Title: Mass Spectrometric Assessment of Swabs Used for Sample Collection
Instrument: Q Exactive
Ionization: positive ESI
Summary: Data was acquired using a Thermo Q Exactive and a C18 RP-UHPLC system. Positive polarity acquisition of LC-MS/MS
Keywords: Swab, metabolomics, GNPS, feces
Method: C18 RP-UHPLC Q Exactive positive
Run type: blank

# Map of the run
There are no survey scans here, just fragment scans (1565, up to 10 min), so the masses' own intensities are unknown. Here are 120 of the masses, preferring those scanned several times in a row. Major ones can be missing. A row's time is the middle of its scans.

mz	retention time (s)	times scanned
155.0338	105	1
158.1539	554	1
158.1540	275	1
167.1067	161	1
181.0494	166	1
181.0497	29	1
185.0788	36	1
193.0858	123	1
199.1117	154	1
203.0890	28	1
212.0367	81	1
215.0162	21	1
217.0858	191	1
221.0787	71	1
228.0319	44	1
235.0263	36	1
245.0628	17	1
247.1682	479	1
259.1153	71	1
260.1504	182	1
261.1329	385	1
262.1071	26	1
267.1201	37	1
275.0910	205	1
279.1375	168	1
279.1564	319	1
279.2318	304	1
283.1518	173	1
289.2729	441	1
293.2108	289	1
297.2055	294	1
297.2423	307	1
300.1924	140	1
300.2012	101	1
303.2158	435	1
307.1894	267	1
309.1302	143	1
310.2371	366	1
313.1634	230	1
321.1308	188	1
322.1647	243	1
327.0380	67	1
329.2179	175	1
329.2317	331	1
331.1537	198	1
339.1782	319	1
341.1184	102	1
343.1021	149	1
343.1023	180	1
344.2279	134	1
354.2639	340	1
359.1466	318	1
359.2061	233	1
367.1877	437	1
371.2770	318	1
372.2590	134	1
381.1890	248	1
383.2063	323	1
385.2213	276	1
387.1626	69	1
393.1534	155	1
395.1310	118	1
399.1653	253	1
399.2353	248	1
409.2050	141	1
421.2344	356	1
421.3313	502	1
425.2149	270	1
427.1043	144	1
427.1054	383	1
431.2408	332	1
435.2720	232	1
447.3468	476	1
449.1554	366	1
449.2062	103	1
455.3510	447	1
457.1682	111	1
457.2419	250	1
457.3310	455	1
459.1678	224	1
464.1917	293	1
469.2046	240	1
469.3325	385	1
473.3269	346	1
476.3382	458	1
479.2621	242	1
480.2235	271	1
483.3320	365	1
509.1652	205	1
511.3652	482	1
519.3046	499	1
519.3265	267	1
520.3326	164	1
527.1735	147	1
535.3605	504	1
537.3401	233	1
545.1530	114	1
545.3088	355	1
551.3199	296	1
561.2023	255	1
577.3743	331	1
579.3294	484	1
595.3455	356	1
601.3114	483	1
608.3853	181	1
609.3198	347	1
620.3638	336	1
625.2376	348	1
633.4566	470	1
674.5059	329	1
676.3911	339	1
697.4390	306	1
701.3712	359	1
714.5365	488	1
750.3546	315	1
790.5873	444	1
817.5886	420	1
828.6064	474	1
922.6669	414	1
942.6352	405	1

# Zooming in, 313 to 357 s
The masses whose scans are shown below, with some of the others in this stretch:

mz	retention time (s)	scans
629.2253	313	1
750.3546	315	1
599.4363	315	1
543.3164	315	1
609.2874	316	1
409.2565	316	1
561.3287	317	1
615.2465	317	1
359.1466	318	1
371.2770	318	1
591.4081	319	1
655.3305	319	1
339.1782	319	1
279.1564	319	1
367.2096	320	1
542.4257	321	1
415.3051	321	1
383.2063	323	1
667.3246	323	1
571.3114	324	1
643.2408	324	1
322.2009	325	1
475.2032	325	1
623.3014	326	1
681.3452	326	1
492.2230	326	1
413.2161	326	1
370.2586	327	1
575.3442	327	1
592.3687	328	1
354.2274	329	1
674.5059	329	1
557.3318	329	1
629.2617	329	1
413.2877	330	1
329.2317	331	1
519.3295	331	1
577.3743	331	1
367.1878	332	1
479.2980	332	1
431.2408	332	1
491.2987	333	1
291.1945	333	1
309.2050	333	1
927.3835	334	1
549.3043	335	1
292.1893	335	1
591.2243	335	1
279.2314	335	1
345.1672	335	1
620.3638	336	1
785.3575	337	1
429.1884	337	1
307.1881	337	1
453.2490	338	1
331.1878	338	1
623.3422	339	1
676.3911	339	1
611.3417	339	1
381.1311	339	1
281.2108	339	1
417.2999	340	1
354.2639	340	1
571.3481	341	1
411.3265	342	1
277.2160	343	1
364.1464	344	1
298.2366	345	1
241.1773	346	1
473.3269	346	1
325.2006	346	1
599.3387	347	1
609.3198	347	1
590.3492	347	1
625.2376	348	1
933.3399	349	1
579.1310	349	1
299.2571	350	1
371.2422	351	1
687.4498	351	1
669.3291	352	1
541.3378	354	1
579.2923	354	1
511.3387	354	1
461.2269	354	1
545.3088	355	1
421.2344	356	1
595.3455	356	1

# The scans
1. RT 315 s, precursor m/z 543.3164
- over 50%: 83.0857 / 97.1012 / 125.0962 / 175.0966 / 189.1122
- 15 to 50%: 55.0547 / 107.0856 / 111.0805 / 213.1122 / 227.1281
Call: Composition C28H47O10+; not identified further. This ion alone may not settle the call. Confidence 0.92.
Peak formulas, by exact mass:
  227.1281 = C12H19O4+
  213.1122 = C11H17O4+
  189.1122 = C9H17O4+
  175.0966 = C8H15O4+
  125.0962 = C8H13O+
  111.0805 = C7H11O+
  107.0856 = C8H11+
  97.1012 = C7H13+
  83.0857 = C6H11+
  55.0547 = C4H7+

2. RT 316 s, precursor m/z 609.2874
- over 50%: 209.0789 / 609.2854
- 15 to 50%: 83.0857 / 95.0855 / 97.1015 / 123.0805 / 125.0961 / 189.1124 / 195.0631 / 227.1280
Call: Fragments with one fitting formula: 125.0961 C8H13O+, 123.0805 C8H11O+, 97.1015 C7H13+, 95.0855 C7H11+, 83.0857 C6H11+. Candidate ion formulas, none certain: C29H46NaO12+, score 0.28. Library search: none.

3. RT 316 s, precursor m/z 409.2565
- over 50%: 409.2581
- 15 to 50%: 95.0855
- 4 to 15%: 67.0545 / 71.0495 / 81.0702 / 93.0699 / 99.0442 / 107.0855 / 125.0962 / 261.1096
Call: Fragments with one fitting formula: 125.0962 C8H13O+, 107.0855 C8H11+, 99.0442 C5H7O2+, 95.0855 C7H11+, 93.0699 C7H9+, 81.0702 C6H9+, 71.0495 C4H7O+, 67.0545 C5H7+. Candidate ion formulas, none certain: C23H37O6+, score 0.27. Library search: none.

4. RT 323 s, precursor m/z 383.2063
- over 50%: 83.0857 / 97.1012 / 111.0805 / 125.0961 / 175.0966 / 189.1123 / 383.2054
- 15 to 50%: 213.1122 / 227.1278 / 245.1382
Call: Level 4: C20H31O7+.
Peak formulas, by exact mass:
  383.2054 = C20H31O7+ precursor
  245.1382 = C12H21O5+
  227.1278 = C12H19O4+
  213.1122 = C11H17O4+
  189.1123 = C9H17O4+
  175.0966 = C8H15O4+
  125.0961 = C8H13O+
  111.0805 = C7H11O+
  97.1012 = C7H13+
  83.0857 = C6H11+

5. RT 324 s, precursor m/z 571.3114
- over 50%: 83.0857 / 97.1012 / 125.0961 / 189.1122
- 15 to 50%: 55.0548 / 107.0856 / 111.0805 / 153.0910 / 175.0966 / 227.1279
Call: Ion C29H47O11+, likely [M+H]+ of C29H46O11; structure open. Confidence 0.76.
Peak formulas, by exact mass:
  227.1279 = C12H19O4+
  189.1122 = C9H17O4+
  175.0966 = C8H15O4+
  153.0910 = C9H13O2+
  125.0961 = C8H13O+
  111.0805 = C7H11O+
  107.0856 = C8H11+
  97.1012 = C7H13+
  83.0857 = C6H11+
  55.0548 = C4H7+

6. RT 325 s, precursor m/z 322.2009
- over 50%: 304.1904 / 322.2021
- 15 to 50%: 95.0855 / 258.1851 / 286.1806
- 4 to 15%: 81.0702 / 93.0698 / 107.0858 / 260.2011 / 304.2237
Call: Composition C18H28NO4+; not identified further. Confidence 1.00.
Peak formulas, by exact mass:
  322.2021 = C18H28NO4+ precursor
  304.1904 = C18H26NO3+
  286.1806 = C18H24NO2+
  260.2011 = C17H26NO+
  258.1851 = C17H24NO+
  107.0858 = C8H11+
  95.0855 = C7H11+
  93.0698 = C7H9+
  81.0702 = C6H9+

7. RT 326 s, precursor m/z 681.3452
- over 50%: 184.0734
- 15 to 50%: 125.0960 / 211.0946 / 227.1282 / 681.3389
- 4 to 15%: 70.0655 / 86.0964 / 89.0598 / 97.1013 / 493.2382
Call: Fragments with one fitting formula: 125.0960 C8H13O+, 97.1013 C7H13+, 89.0598 C4H9O2+, 86.0964 C5H12N+, 70.0655 C4H8N+. No formula scored well. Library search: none.

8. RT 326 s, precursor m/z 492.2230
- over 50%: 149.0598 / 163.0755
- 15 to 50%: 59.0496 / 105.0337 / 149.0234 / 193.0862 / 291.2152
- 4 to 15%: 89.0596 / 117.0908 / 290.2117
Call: Ion C25H34NO9+, likely [M+NH4]+ of C25H30O9; structure open. Confidence 0.95. Likely class: Benzene and substituted derivatives.
Peak formulas, by exact mass:
  290.2117 = C18H28NO2+
  193.0862 = C11H13O3+
  163.0755 = C10H11O2+
  149.0598 = C9H9O2+
  149.0234 = C8H5O3+
  117.0908 = C6H13O2+
  105.0337 = C7H5O+
  89.0596 = C4H9O2+
  59.0496 = C3H7O+

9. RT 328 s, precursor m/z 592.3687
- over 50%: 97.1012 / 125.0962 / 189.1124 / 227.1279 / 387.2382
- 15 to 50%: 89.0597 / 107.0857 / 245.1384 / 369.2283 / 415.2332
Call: Ion C29H54NO11+, likely [M+NH4]+ of C29H50O11; structure open. Confidence 0.97.
Peak formulas, by exact mass:
  415.2332 = C21H35O8+
  387.2382 = C20H35O7+
  369.2283 = C20H33O6+
  245.1384 = C12H21O5+
  227.1279 = C12H19O4+
  189.1124 = C9H17O4+
  125.0962 = C8H13O+
  107.0857 = C8H11+
  97.1012 = C7H13+
  89.0597 = C4H9O2+

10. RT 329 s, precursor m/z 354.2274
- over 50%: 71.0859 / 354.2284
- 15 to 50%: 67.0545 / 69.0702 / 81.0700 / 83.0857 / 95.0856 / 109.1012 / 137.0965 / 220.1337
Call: Ion formula probably C19H32NO5+. Confidence 0.79.
Peak formulas, by exact mass:
  354.2284 = C19H32NO5+ precursor
  220.1337 = C13H18NO2+
  137.0965 = C9H13O+
  109.1012 = C8H13+
  95.0856 = C7H11+
  83.0857 = C6H11+
  81.0700 = C6H9+
  71.0859 = C5H11+
  69.0702 = C5H9+
  67.0545 = C5H7+

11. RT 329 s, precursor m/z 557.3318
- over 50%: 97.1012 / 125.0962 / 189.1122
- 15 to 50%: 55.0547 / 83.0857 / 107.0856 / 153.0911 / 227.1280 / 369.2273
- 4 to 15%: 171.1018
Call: Appears at about the same time as scan 9, and the two masses fit one molecule, C29H50O11, as [M+NH4]+ there and [M+H-H2O]+ here. That would make the ion C29H49O10+.
Peak formulas, by exact mass:
  369.2273 = C20H33O6+
  227.1280 = C12H19O4+
  189.1122 = C9H17O4+
  171.1018 = C9H15O3+
  153.0911 = C9H13O2+
  125.0962 = C8H13O+
  107.0856 = C8H11+
  97.1012 = C7H13+
  83.0857 = C6H11+
  55.0547 = C4H7+

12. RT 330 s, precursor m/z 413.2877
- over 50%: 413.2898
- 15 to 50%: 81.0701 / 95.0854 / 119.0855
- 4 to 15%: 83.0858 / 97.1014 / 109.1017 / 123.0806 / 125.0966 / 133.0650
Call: Ion formula probably C23H41O6+.
Peak formulas, by exact mass:
  413.2898 = C23H41O6+ precursor
  133.0650 = C9H9O+
  125.0966 = C8H13O+
  123.0806 = C8H11O+
  119.0855 = C9H11+
  109.1017 = C8H13+
  97.1014 = C7H13+
  95.0854 = C7H11+
  83.0858 = C6H11+
  81.0701 = C6H9+

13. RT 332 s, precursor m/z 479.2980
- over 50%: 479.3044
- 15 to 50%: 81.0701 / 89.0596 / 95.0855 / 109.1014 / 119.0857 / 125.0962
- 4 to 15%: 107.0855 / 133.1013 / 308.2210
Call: Fragments with one fitting formula: 133.1013 C10H13+, 125.0962 C8H13O+, 119.0857 C9H11+, 109.1014 C8H13+, 107.0855 C8H11+, 95.0855 C7H11+, 89.0596 C4H9O2+, 81.0701 C6H9+. Often a marker: 89.0596 (polyethylene glycol unit); isomers are possible. Candidate ion formulas, none certain: C27H43O7+, score 0.13; C25H44NaO7+, score 0.09. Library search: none.

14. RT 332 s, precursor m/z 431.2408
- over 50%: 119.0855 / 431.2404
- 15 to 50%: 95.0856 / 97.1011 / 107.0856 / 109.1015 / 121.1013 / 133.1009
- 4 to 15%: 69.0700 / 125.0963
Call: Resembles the [M+Na]+ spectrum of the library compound (CC(=O)OC1C(O)C(C)(O)C(C=CC(=O)O)C2(C)CCCC(C)(C)C12, m/z 377.1935); the precursor differs by +C4H6. Likely C23H36O6, observed as [M+Na]+. Treat the relationship as a lead only.
Peak formulas, by exact mass:
  431.2404 = C23H36NaO6+ precursor
  133.1009 = C10H13+
  125.0963 = C8H13O+
  121.1013 = C9H13+
  119.0855 = C9H11+
  109.1015 = C8H13+
  107.0856 = C8H11+
  97.1011 = C7H13+
  95.0856 = C7H11+
  69.0700 = C5H9+

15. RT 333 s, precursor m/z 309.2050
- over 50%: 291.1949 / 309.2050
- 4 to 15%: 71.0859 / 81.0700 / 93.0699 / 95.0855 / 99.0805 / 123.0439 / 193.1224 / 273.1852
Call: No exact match. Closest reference: FA 18:2;O3 ([M+H-2H2O]+ 293.2111), shifted by +15.9949 (+O). Ion formula C18H29O4+. Treat the relationship as a lead only.
Peak formulas, by exact mass:
  309.2050 = C18H29O4+ precursor
  291.1949 = C18H27O3+
  273.1852 = C18H25O2+
  123.0439 = C7H7O2+
  99.0805 = C6H11O+
  95.0855 = C7H11+
  93.0699 = C7H9+
  81.0700 = C6H9+

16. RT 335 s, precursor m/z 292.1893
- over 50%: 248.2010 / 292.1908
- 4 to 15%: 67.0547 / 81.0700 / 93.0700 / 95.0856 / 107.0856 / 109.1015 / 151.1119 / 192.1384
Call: Ion formula probably C17H26NO3+. Confidence 0.77.
Peak formulas, by exact mass:
  292.1908 = C17H26NO3+ precursor
  248.2010 = C16H26NO+
  192.1384 = C12H18NO+
  151.1119 = C10H15O+
  109.1015 = C8H13+
  107.0856 = C8H11+
  95.0856 = C7H11+
  93.0700 = C7H9+
  81.0700 = C6H9+
  67.0547 = C5H7+

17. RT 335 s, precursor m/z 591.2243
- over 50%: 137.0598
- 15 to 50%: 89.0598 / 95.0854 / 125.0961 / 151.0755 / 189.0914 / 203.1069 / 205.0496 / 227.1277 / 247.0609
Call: Candidate ion formulas, none certain: C21H39N2O17+, score 0.77. Assuming C21H39N2O17+: assigned product ions: 247.0609 C13H11O5+, 227.1277 C12H19O4+, 205.0496 C11H9O4+, 203.1069 C13H15O2+, 189.0914 C12H13O2+, 151.0755 C9H11O2+, 137.0598 C8H9O2+, 125.0961 C8H13O+, 95.0854 C7H11+, 89.0598 C4H9O2+. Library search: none.

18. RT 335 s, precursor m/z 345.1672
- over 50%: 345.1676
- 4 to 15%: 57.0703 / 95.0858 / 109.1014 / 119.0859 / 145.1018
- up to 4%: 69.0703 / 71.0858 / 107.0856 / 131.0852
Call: Ion formula probably C18H26NaO5+. Confidence 0.86.
Structure candidates for C18H26O5 [M+Na]+, most likely first:
  11% Zeranol, CC1CCCC(O)CCCCCc2cc(O)cc(O)c2C(=O)O1
  89% none of these
Peak formulas, by exact mass:
  345.1676 = C18H26NaO5+ precursor
  145.1018 = C11H13+
  131.0852 = C10H11+
  119.0859 = C9H11+
  109.1014 = C8H13+
  107.0856 = C8H11+
  95.0858 = C7H11+
  71.0858 = C5H11+
  69.0703 = C5H9+
  57.0703 = C4H9+

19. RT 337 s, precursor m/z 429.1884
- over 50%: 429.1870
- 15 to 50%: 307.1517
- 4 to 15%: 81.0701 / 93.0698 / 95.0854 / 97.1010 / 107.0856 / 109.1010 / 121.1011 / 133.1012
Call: Ion C22H30NaO7+, likely [M+Na]+ of C22H30O7; structure open. Confidence 0.93.
Peak formulas, by exact mass:
  429.1870 = C22H30NaO7+ precursor
  307.1517 = C15H24NaO5+
  133.1012 = C10H13+
  121.1011 = C9H13+
  109.1010 = C8H13+
  107.0856 = C8H11+
  97.1010 = C7H13+
  95.0854 = C7H11+
  93.0698 = C7H9+
  81.0701 = C6H9+

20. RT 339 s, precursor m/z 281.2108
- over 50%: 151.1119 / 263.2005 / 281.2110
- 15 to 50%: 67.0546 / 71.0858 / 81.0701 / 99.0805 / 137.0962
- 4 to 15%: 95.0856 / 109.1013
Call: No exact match. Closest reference: FA 18:2;O3 ([M+H-2H2O]+ 293.2111), shifted by -12.0000 (-C). That gives C17H29O3+. The formula is firmer than the structure.
Peak formulas, by exact mass:
  281.2110 = C17H29O3+ precursor
  263.2005 = C17H27O2+
  151.1119 = C10H15O+
  137.0962 = C9H13O+
  109.1013 = C8H13+
  95.0856 = C7H11+
  81.0701 = C6H9+
  71.0858 = C5H11+
  67.0546 = C5H7+

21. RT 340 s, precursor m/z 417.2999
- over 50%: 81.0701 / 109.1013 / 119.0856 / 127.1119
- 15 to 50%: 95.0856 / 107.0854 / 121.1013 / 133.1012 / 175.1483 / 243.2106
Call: Ion formula probably C26H41O4+. This ion alone may not settle the call. Confidence 0.65.
Peak formulas, by exact mass:
  243.2106 = C18H27+
  175.1483 = C13H19+
  133.1012 = C10H13+
  127.1119 = C8H15O+
  121.1013 = C9H13+
  119.0856 = C9H11+
  109.1013 = C8H13+
  107.0854 = C8H11+
  95.0856 = C7H11+
  81.0701 = C6H9+

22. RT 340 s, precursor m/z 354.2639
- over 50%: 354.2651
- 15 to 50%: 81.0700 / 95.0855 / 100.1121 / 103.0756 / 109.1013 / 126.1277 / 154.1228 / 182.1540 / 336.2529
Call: Ion C20H36NO4+, likely [M+H]+ of C20H35NO4; structure open. Confidence 0.72.
Peak formulas, by exact mass:
  354.2651 = C20H36NO4+ precursor
  336.2529 = C20H34NO3+
  182.1540 = C11H20NO+
  154.1228 = C9H16NO+
  126.1277 = C8H16N+
  109.1013 = C8H13+
  103.0756 = C5H11O2+
  100.1121 = C6H14N+
  95.0855 = C7H11+
  81.0700 = C6H9+

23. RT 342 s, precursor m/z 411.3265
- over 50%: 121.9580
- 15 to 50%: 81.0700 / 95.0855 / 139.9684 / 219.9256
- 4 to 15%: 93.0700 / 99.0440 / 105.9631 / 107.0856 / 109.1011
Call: Composition C28H43O2+; not identified further. Much of the strong signal is not assigned to this ion.

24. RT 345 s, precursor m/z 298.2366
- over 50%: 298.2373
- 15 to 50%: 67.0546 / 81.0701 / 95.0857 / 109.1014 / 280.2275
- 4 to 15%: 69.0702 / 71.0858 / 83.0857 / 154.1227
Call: Ion formula probably C17H32NO3+. Confidence 0.80.
Peak formulas, by exact mass:
  298.2373 = C17H32NO3+ precursor
  280.2275 = C17H30NO2+
  154.1227 = C9H16NO+
  109.1014 = C8H13+
  95.0857 = C7H11+
  83.0857 = C6H11+
  81.0701 = C6H9+
  71.0858 = C5H11+
  69.0702 = C5H9+
  67.0546 = C5H7+

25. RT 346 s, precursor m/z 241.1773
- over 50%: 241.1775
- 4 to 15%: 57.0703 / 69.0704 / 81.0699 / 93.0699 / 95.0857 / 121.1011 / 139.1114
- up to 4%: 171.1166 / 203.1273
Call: Ion formula probably C12H26NaO3+. This spectrum alone may not be enough to confirm it. Confidence 0.64.
Peak formulas, by exact mass:
  241.1775 = C12H26NaO3+ precursor
  139.1114 = C9H15O+
  121.1011 = C9H13+
  95.0857 = C7H11+
  93.0699 = C7H9+
  81.0699 = C6H9+
  69.0704 = C5H9+
  57.0703 = C4H9+

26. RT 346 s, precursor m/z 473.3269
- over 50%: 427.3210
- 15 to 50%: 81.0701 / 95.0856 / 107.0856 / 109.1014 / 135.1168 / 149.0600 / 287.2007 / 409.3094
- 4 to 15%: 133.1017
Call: Ion C29H45O5+, likely [M+H]+ of C29H44O5; structure open. Confidence 0.78.
Peak formulas, by exact mass:
  427.3210 = C28H43O3+
  409.3094 = C28H41O2+
  287.2007 = C19H27O2+
  149.0600 = C9H9O2+
  135.1168 = C10H15+
  133.1017 = C10H13+
  109.1014 = C8H13+
  107.0856 = C8H11+
  95.0856 = C7H11+
  81.0701 = C6H9+

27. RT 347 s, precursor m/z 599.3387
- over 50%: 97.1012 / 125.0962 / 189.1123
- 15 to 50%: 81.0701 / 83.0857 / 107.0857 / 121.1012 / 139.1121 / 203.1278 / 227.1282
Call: Ion formula probably C31H51O11+. Confidence 0.61.
Peak formulas, by exact mass:
  227.1282 = C12H19O4+
  203.1278 = C10H19O4+
  189.1123 = C9H17O4+
  139.1121 = C9H15O+
  125.0962 = C8H13O+
  121.1012 = C9H13+
  107.0857 = C8H11+
  97.1012 = C7H13+
  83.0857 = C6H11+
  81.0701 = C6H9+

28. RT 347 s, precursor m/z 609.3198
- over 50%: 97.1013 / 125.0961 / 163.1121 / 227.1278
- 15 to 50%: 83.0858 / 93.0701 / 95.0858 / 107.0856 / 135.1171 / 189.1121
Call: Fragments with one fitting formula: 163.1121 C11H15O+, 135.1171 C10H15+, 125.0961 C8H13O+, 107.0856 C8H11+, 97.1013 C7H13+, 95.0858 C7H11+, 93.0701 C7H9+, 83.0858 C6H11+. Candidate ion formulas, none certain: C39H45O6+, score 0.42. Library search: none.

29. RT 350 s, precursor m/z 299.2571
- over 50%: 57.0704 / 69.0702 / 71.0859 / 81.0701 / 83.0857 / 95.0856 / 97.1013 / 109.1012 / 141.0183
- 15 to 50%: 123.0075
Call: Composition C18H35O3+; not identified further. Confidence 1.00.
Peak formulas, by exact mass:
  109.1012 = C8H13+
  97.1013 = C7H13+
  95.0856 = C7H11+
  83.0857 = C6H11+
  81.0701 = C6H9+
  71.0859 = C5H11+
  69.0702 = C5H9+
  57.0704 = C4H9+

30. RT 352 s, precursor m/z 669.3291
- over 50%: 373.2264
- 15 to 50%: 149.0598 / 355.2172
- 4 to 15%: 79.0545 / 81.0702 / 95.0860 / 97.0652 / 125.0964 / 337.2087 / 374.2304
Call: Fragments with one fitting formula: 125.0964 C8H13O+, 95.0860 C7H11+, 81.0702 C6H9+, 79.0545 C6H7+. Candidate ion formulas, none certain: C41H46N2NaO5+, score 0.28. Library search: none.

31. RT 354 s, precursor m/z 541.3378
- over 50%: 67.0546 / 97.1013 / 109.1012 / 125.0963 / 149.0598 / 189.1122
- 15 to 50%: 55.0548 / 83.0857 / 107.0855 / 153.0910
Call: Candidate ion formulas, none certain: C29H49O9+, score 0.55. Assuming C29H49O9+: fragment formulas: 189.1122 C9H17O4+, 153.0910 C9H13O2+, 149.0598 C9H9O2+, 125.0963 C8H13O+, 109.1012 C8H13+, 107.0855 C8H11+, 97.1013 C7H13+, 83.0857 C6H11+, 67.0546 C5H7+, 55.0548 C4H7+. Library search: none.

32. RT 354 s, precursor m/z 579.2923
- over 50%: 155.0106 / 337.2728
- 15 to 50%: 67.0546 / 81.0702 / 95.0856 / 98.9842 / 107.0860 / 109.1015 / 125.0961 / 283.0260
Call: Ion formula probably C27H48O11P+. Confidence 0.81. Likely class: Glycerophospholipids.
Peak formulas, by exact mass:
  337.2728 = C21H37O3+
  155.0106 = C3H8O5P+
  125.0961 = C8H13O+
  109.1015 = C8H13+
  107.0860 = C8H11+
  98.9842 = H4O4P+
  95.0856 = C7H11+
  81.0702 = C6H9+
  67.0546 = C5H7+

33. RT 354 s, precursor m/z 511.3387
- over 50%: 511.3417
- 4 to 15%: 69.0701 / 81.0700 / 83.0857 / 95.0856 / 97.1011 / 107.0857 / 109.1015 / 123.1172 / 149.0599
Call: Ion formula probably C30H48NaO5+. This ion alone may not settle the call. Confidence 0.78.
Peak formulas, by exact mass:
  511.3417 = C30H48NaO5+ precursor
  149.0599 = C9H9O2+
  123.1172 = C9H15+
  109.1015 = C8H13+
  107.0857 = C8H11+
  97.1011 = C7H13+
  95.0856 = C7H11+
  83.0857 = C6H11+
  81.0700 = C6H9+
  69.0701 = C5H9+

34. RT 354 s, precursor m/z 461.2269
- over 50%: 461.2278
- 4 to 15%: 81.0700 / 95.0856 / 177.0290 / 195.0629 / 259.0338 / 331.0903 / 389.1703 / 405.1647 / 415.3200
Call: Ion formula probably C20H39NaO8P+. This ion alone may not settle the call. Confidence 0.62.
Peak formulas, by exact mass:
  461.2278 = C20H39NaO8P+ precursor
  405.1647 = C16H31NaO8P+
  389.1703 = C16H31NaO7P+
  259.0338 = C8H13NaO6P+
  195.0629 = C8H12NaO4+
  177.0290 = C4H11NaO4P+
  95.0856 = C7H11+
  81.0700 = C6H9+

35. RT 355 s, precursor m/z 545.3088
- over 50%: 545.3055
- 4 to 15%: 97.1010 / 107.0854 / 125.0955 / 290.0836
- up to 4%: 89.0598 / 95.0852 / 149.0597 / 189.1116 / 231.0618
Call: Fragments with one fitting formula: 107.0854 C8H11+, 97.1010 C7H13+, 95.0852 C7H11+, 89.0598 C4H9O2+. Often a marker: 89.0598 (polyethylene glycol unit); isomers are possible. No formula scored well. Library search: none.

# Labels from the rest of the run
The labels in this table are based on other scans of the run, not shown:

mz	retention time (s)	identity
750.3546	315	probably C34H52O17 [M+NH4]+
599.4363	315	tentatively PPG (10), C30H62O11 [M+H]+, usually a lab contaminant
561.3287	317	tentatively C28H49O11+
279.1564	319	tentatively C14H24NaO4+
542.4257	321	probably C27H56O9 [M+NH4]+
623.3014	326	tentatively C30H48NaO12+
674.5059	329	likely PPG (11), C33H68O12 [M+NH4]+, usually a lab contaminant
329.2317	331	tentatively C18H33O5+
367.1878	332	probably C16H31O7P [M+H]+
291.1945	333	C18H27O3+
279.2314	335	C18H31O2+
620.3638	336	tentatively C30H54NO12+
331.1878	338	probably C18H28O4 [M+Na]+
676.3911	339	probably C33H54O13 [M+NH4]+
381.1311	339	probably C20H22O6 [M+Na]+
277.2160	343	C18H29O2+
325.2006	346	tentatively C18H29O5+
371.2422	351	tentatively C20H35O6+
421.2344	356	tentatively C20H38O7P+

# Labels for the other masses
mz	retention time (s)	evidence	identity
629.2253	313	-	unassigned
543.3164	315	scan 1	probably C28H47O10+
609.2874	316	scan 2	unassigned
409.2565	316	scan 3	unassigned
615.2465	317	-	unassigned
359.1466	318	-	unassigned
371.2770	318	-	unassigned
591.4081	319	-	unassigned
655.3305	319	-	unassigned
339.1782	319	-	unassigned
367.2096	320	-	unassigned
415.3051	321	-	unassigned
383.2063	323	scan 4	C20H31O7+
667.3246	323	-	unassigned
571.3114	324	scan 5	probably C29H46O11 [M+H]+
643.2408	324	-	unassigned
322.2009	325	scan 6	C18H28NO4+
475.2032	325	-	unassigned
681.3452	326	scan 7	unassigned
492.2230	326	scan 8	probably C25H30O9 [M+NH4]+
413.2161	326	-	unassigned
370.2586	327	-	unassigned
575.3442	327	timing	probably [M+H]+ of the molecule that gives 592.3687 (C29H50O11)
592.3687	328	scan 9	probably C29H50O11 [M+NH4]+
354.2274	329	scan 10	tentatively C19H32NO5+
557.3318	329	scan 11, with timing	probably [M+H-H2O]+ of the molecule that gives 592.3687 (C29H50O11)
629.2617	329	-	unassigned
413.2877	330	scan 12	tentatively C23H41O6+
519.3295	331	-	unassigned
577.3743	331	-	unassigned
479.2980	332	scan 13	unassigned
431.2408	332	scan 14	probably C23H36O6 [M+Na]+
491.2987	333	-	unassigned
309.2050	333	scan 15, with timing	probably [M+H]+ of the molecule that gives 331.1878 (C18H28O4)
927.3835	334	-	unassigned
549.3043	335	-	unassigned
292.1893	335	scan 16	tentatively C17H26NO3+
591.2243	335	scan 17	unassigned
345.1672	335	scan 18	tentatively C18H26NaO5+
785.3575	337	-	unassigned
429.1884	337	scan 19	probably C22H30O7 [M+Na]+
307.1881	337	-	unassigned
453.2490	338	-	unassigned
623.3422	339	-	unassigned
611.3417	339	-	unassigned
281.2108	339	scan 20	C17H29O3+
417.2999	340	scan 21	tentatively C26H41O4+
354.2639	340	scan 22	probably C20H35NO4 [M+H]+
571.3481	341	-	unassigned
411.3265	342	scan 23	probably C28H43O2+ (the spectrum may be mixed)
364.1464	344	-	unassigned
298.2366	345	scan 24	tentatively C17H32NO3+
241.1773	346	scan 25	tentatively C12H26NaO3+
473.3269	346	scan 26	probably C29H44O5 [M+H]+
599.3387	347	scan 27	tentatively C31H51O11+
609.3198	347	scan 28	unassigned
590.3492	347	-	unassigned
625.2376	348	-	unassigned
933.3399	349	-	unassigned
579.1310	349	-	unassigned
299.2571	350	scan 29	C18H35O3+
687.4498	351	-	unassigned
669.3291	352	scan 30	unassigned
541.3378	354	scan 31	unassigned
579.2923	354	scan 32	tentatively C27H48O11P+
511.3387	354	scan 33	tentatively C30H48NaO5+
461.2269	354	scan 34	tentatively C20H39NaO8P+
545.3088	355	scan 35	unassigned
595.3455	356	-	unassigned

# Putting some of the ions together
- At 328 s, 3 masses probably come from one molecule, C29H50O11: 592.3687 [M+NH4]+, 575.3442 [M+H]+ and 557.3318 [M+H-H2O]+.
- At 338 s, 2 masses probably come from one molecule, C18H28O4: 331.1878 [M+Na]+ and 309.2050 [M+H]+.